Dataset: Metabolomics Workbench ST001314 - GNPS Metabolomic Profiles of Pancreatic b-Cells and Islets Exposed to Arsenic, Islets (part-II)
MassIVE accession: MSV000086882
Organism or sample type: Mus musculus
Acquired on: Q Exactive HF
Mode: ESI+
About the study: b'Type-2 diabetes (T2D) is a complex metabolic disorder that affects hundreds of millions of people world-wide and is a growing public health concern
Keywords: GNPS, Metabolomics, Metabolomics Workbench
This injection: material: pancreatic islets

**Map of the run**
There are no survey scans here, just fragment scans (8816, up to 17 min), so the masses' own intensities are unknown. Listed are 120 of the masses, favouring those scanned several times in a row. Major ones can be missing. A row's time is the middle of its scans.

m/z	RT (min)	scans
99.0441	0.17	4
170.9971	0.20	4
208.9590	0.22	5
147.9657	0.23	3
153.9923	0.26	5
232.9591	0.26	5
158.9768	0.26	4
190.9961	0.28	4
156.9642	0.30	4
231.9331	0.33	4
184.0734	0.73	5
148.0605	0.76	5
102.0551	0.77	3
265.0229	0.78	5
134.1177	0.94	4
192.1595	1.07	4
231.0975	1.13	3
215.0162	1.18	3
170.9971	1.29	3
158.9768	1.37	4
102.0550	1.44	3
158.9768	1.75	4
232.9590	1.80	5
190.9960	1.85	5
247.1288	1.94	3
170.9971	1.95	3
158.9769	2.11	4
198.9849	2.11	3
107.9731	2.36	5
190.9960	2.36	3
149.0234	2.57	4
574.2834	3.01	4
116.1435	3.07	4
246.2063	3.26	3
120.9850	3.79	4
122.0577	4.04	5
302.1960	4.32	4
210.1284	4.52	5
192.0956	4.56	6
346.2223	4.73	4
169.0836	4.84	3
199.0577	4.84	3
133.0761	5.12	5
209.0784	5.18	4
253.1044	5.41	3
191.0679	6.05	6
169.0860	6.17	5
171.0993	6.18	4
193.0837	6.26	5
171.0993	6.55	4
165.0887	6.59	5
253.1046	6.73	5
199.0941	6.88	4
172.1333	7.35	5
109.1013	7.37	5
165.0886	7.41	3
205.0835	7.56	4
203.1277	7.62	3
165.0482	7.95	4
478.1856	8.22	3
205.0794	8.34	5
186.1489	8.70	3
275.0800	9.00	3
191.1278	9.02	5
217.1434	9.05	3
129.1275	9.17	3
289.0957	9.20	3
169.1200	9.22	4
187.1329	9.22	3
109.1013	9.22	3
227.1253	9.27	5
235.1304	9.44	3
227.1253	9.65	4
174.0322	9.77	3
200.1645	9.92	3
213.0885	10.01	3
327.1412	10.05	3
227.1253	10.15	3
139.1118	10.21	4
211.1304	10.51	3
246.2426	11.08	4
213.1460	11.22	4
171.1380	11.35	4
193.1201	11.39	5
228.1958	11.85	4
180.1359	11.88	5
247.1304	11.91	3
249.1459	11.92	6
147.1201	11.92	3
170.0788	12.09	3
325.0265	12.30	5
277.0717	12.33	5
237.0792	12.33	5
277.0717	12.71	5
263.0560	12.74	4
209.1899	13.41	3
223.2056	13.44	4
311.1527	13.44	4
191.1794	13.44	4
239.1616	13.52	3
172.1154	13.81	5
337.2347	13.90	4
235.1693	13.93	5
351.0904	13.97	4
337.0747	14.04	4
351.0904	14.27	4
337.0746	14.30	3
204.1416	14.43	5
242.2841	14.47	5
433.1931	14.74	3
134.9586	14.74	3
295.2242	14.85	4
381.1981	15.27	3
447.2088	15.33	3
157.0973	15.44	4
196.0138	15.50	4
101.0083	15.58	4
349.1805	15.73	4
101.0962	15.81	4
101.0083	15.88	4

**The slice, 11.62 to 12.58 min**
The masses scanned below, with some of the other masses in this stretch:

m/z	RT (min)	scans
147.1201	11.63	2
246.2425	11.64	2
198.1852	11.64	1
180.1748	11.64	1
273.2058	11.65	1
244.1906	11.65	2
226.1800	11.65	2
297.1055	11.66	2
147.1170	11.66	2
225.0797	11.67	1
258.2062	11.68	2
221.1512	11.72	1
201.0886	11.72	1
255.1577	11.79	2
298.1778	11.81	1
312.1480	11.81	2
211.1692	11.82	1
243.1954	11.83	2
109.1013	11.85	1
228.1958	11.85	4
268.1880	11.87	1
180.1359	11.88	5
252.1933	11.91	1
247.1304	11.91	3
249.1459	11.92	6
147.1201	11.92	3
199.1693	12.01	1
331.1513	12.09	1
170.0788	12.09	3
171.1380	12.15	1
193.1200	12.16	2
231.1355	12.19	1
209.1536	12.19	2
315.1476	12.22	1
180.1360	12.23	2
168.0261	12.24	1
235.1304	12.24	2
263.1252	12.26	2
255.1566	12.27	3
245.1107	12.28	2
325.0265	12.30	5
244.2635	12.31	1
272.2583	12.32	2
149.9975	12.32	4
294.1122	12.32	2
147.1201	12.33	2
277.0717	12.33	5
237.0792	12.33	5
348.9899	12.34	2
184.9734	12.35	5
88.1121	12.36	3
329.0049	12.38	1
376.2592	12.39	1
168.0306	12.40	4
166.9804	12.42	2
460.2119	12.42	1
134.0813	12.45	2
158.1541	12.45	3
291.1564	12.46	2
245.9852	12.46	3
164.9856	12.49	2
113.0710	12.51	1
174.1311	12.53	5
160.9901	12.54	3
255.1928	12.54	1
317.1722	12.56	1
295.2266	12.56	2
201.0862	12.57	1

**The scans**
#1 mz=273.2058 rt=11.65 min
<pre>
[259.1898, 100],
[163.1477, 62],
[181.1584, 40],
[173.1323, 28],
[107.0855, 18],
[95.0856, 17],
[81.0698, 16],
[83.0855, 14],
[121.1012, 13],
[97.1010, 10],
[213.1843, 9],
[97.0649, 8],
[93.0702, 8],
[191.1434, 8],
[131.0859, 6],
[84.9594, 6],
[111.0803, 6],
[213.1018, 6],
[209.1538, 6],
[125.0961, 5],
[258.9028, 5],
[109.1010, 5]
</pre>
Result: C15H29O4+; most likely C15H28O4 as [M+H]+. No structure assigned. Confidence 0.99. Likely class: Fatty Acyls.
Peak assignments: 81.0698 = C6H9+ | 83.0855 = C6H11+ | 93.0702 = C7H9+ | 95.0856 = C7H11+ | 97.0649 = C6H9O+ | 97.1010 = C7H13+ | 107.0855 = C8H11+ | 109.1010 = C8H13+ | 111.0803 = C7H11O+ | 121.1012 = C9H13+ | 125.0961 = C8H13O+ | 131.0859 = C10H11+ | 163.1477 = C12H19+ | 173.1323 = C13H17+ | 181.1584 = C12H21O+ | 191.1434 = C13H19O+ | 209.1538 = C13H21O2+ | 213.1843 = C13H25O2+ | 259.1898 = C14H27O4+

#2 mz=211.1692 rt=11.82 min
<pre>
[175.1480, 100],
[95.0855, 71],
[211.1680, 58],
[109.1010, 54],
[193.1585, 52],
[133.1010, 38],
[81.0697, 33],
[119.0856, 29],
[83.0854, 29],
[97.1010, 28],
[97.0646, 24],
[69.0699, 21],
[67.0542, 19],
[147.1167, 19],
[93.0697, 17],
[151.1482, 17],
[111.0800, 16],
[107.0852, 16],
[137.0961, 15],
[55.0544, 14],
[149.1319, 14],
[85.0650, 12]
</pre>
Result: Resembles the [M+H-H2O]+ spectrum of 12-Hydroxy lauric acid (O=C(O)CCCCCCCCCCCO, m/z 199.1693); the precursor differs by +C. That gives C13H23O2+. The scaffold is a hypothesis.
Peak assignments: 55.0544 = C4H7+ | 67.0542 = C5H7+ | 69.0699 = C5H9+ | 81.0697 = C6H9+ | 83.0854 = C6H11+ | 85.0650 = C5H9O+ | 93.0697 = C7H9+ | 95.0855 = C7H11+ | 97.0646 = C6H9O+ | 97.1010 = C7H13+ | 107.0852 = C8H11+ | 109.1010 = C8H13+ | 111.0800 = C7H11O+ | 133.1010 = C10H13+ | 137.0961 = C9H13O+ | 147.1167 = C11H15+ | 149.1319 = C11H17+ | 151.1482 = C11H19+ | 175.1480 = C13H19+ | 193.1585 = C13H21O+ | 211.1680 = C13H23O2+ precursor

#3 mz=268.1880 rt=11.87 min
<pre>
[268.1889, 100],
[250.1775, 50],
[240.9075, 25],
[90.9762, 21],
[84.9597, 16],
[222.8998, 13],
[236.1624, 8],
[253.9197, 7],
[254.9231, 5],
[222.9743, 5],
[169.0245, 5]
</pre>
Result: Mass differences fit H2O to 250.1775, CH4O to 236.1624.

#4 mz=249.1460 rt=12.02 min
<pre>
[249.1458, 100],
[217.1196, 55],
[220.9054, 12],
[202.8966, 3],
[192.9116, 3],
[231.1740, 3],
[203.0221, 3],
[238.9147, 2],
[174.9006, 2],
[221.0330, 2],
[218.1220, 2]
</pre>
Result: Composition C13H22NaO3+; not identified further. Another ion of the same compound would help confirm this. Confidence 0.91.
Peak assignments: 217.1196 = C12H18NaO2+ | 249.1458 = C13H22NaO3+ precursor

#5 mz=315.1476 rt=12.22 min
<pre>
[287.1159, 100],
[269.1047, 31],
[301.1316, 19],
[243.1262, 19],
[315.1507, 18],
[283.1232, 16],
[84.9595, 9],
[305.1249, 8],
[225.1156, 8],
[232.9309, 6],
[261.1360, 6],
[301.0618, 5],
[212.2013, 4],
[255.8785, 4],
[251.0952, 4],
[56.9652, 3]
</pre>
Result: Mass differences fit C2H4 to 287.1159, C2H6O to 269.1047.

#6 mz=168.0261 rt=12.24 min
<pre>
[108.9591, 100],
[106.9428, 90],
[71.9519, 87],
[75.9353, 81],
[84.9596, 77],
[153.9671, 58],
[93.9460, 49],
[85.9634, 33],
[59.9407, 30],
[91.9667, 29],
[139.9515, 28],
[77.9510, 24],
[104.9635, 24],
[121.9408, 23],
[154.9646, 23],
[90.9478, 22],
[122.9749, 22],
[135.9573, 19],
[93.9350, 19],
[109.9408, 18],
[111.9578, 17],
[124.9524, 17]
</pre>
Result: Likely inorganic or metal-containing ion. Confidence 0.80.

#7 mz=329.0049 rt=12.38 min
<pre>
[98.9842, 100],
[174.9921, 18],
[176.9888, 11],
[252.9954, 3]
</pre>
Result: Composition C9H19Cl3O4P+; not identified further. What was isolated is the M+2 isotope of that ion. Confidence 0.92.

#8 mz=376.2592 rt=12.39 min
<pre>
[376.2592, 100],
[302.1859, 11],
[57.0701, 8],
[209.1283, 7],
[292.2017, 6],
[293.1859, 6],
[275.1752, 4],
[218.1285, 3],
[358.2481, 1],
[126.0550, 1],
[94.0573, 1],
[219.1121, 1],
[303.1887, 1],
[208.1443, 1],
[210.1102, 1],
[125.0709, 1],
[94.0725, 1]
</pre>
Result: Composition C21H34N3O3+; not identified further. Confidence 0.97.
Peak assignments: 57.0701 = C4H9+ | 125.0709 = C6H9N2O+ | 126.0550 = C6H8NO2+ | 208.1443 = C11H18N3O+ | 209.1283 = C11H17N2O2+ | 218.1285 = C12H16N3O+ | 219.1121 = C12H15N2O2+ | 275.1752 = C16H23N2O2+ | 292.2017 = C16H26N3O2+ | 293.1859 = C16H25N2O3+ | 302.1859 = C17H24N3O2+ | 358.2481 = C21H32N3O2+ | 376.2592 = C21H34N3O3+ precursor

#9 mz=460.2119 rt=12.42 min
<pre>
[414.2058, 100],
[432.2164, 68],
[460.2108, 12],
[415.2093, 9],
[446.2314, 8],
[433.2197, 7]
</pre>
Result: Formula C28H29NO5 ([M+H]+), rings plus double bonds: 15. No structure assigned.
Peak assignments: 414.2058 = C27H28NO3+ | 432.2164 = C27H30NO4+ | 460.2108 = C28H30NO5+ precursor

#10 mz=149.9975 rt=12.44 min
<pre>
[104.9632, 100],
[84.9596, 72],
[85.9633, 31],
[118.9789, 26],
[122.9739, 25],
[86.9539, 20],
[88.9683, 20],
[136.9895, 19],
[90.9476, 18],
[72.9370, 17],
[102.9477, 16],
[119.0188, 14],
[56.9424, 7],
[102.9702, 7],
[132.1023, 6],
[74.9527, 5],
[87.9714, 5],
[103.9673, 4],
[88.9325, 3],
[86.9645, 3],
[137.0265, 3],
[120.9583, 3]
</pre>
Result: Likely inorganic or metal-containing ion. Confidence 0.80.

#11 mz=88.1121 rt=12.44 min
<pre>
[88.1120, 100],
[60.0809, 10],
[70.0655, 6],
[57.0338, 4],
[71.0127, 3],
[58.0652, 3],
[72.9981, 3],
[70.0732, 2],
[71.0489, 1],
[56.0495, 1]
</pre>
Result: C5H14N+; most likely C5H13N as [M+H]+. No structure assigned.

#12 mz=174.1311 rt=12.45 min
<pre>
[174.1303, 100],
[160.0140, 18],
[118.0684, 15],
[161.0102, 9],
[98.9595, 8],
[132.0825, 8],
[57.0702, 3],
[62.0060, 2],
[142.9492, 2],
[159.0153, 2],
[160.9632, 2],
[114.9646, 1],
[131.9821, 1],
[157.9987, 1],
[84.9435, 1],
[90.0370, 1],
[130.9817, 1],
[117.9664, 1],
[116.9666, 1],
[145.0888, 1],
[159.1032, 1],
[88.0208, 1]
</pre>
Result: Ion formula probably C9H20NS+. The call may need more than this one scan.

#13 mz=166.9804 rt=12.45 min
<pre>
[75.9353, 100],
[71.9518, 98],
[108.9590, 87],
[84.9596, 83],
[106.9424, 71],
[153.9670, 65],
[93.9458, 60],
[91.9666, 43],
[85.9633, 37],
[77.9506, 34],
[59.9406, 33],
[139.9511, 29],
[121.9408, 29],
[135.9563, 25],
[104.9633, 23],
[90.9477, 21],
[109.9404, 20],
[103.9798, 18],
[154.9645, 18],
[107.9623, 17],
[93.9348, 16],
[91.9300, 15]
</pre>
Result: Likely inorganic or metal-containing ion. Confidence 0.80.

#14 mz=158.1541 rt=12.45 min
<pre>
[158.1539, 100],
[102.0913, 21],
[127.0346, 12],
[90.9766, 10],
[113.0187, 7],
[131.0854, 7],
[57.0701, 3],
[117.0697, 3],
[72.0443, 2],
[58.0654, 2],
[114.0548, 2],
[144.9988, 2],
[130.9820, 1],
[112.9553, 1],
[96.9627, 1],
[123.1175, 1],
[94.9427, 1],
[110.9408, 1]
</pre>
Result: Ion formula probably C9H20NO+.

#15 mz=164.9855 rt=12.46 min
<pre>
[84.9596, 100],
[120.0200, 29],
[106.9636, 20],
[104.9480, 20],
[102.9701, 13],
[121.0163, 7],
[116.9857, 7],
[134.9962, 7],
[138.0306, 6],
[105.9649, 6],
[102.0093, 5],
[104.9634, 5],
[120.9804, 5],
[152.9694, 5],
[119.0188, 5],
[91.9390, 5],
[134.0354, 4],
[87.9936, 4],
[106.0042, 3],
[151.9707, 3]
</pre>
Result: Likely inorganic or metal-containing ion. Confidence 0.80.

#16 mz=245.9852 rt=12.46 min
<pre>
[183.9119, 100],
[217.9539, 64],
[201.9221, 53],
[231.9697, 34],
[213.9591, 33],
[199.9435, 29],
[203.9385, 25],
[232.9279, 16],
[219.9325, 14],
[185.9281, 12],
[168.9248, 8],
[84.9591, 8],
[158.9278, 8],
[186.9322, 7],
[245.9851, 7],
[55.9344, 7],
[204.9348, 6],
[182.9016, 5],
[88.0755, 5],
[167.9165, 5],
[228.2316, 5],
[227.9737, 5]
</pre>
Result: Likely inorganic or metal-containing ion. Confidence 0.80.

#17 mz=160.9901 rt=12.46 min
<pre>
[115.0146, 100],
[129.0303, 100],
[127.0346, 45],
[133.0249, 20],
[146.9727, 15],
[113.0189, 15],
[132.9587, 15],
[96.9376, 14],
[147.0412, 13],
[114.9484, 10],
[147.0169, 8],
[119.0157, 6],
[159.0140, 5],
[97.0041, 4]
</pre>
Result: Probably not a sample metabolite as such: magnesium adduct ion, MgC7H5OS+. Confidence 0.63.

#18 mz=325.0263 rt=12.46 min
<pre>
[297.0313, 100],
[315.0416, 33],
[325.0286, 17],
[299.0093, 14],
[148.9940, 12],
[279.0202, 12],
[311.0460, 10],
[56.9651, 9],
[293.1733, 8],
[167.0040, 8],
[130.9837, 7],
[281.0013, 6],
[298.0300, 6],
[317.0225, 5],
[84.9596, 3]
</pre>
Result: Probably not a sample metabolite as such: calcium adduct ion, CaC9H17O8S+. Confidence 0.63.

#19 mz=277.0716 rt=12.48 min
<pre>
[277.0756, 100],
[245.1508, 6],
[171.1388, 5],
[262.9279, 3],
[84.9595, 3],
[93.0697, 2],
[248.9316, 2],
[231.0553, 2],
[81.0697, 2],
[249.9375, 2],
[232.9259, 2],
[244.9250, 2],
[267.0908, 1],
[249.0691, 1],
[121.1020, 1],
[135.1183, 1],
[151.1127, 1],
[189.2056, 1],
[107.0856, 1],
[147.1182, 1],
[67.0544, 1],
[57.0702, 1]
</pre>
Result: Unassigned.

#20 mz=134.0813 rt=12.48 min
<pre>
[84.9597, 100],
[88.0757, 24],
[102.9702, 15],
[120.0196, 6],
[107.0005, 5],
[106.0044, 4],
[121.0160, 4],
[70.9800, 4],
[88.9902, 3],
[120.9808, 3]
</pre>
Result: Ion formula probably C5H12NO3+. The call may need more than this one scan. Much of the strong signal is not assigned to this ion.

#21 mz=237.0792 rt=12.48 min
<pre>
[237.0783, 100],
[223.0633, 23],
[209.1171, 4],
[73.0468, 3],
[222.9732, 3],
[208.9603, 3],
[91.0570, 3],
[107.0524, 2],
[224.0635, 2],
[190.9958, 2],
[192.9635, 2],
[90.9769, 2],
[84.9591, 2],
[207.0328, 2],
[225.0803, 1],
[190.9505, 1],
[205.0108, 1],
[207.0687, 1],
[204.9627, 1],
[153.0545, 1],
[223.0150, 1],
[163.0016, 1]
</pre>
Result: Likely siloxane background ion. Confidence 0.95.

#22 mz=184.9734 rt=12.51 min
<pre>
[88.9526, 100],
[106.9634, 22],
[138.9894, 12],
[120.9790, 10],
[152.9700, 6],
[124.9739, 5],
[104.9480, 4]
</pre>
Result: Likely inorganic or metal-containing ion. Confidence 0.80.

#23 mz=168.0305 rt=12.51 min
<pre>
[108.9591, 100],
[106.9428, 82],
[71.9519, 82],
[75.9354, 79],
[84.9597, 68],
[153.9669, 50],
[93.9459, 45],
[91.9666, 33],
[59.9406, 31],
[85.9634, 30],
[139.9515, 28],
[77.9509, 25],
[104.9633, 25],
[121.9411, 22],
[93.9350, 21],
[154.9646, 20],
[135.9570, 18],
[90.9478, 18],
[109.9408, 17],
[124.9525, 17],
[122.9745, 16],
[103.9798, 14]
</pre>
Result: Likely inorganic or metal-containing ion. Confidence 0.80.

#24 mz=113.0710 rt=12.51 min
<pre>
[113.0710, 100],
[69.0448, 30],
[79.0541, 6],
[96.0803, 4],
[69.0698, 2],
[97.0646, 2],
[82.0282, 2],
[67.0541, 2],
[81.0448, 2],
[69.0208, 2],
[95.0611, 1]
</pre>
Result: Tentatively OCCn1ccnc1 (C5H8N2O, [M+H]+). Confidence 0.58.
Chance of each structure for C5H8N2O [M+H]+: OCCn1ccnc1 0.58 | none of these 0.42
Peak assignments: 69.0448 = C3H5N2+ | 81.0448 = C4H5N2+ | 82.0282 = C4H4NO+ | 95.0611 = C5H7N2+ | 113.0710 = C5H9N2O+ precursor

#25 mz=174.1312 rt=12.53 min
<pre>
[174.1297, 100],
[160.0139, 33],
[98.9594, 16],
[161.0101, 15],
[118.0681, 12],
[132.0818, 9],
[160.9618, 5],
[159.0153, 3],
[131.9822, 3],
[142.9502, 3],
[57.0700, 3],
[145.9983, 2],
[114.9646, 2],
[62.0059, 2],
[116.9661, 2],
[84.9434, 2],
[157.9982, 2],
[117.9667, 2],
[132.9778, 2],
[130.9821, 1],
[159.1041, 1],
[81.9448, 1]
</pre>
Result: Ion formula probably C9H20NS+. The call may need more than this one scan.

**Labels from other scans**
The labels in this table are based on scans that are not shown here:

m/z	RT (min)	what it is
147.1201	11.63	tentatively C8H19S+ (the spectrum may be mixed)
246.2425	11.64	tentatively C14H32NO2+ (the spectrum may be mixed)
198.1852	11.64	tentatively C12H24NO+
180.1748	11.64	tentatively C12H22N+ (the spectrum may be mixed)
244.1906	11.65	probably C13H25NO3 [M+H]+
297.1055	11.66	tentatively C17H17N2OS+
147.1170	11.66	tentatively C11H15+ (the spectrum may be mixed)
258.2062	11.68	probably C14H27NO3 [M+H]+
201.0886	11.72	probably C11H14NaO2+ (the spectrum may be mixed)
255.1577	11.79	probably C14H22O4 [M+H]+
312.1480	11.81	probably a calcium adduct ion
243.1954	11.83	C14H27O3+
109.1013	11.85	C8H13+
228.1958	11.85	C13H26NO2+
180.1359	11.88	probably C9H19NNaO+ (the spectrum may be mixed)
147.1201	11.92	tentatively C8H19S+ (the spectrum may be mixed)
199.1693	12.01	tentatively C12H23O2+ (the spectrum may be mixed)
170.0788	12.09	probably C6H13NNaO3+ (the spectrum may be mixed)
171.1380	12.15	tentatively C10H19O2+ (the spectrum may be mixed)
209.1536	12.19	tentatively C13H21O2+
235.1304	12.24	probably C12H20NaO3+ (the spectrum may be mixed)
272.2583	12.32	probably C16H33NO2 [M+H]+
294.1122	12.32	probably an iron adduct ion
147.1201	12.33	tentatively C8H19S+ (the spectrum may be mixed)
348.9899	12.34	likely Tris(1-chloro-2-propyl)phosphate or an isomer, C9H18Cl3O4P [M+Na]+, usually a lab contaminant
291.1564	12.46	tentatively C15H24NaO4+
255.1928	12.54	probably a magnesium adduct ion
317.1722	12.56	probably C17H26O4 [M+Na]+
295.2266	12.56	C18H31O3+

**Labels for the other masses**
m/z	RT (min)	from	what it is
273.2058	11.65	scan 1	probably C15H28O4 [M+H]+
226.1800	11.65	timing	probably [M+H-H2O]+ of the molecule that gives 244.1906 (C13H25NO3)
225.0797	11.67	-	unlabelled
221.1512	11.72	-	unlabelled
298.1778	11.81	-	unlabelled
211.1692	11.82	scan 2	C13H23O2+
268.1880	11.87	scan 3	unlabelled
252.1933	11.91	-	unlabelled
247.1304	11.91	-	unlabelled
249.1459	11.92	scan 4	probably C13H22NaO3+
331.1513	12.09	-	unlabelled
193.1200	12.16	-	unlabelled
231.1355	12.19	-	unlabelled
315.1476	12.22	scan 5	unlabelled
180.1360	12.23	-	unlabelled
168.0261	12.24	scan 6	probably an inorganic or metal-containing ion
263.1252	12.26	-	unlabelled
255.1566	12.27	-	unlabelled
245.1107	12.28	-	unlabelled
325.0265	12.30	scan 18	probably a calcium adduct ion
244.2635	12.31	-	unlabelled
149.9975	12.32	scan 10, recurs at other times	probably an inorganic or metal-containing ion (perhaps background, or a peak's tail)
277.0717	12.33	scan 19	unlabelled
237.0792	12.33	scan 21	probably a siloxane background ion
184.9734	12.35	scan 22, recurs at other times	probably an inorganic or metal-containing ion (perhaps background, or a peak's tail)
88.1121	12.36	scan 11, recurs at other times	probably C5H13N [M+H]+ (perhaps background, or a peak's tail)
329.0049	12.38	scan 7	perhaps an isotope peak of C9H19Cl3O4P+
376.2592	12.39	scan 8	C21H34N3O3+
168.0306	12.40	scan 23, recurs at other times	probably an inorganic or metal-containing ion (perhaps background, or a peak's tail)
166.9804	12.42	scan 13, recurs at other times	probably an inorganic or metal-containing ion (perhaps background, or a peak's tail)
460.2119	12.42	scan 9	probably C28H29NO5 [M+H]+
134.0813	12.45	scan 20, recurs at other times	tentatively C5H12NO3+ (the spectrum may be mixed) (perhaps background, or a peak's tail)
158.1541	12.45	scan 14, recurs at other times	tentatively C9H20NO+ (perhaps background, or a peak's tail)
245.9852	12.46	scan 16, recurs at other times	probably an inorganic or metal-containing ion (perhaps background, or a peak's tail)
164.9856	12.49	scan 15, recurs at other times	probably an inorganic or metal-containing ion (perhaps background, or a peak's tail)
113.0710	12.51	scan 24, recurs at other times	tentatively OCCn1ccnc1, C5H8N2O [M+H]+ (perhaps background, or a peak's tail)
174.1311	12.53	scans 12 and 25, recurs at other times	tentatively C9H20NS+ (perhaps background, or a peak's tail)
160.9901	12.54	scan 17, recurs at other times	probably a magnesium adduct ion (perhaps background, or a peak's tail)
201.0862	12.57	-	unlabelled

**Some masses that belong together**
- At 11.65 min, 2 masses probably come from one molecule, C13H25NO3: 244.1906 [M+H]+ and 226.1800 [M+H-H2O]+.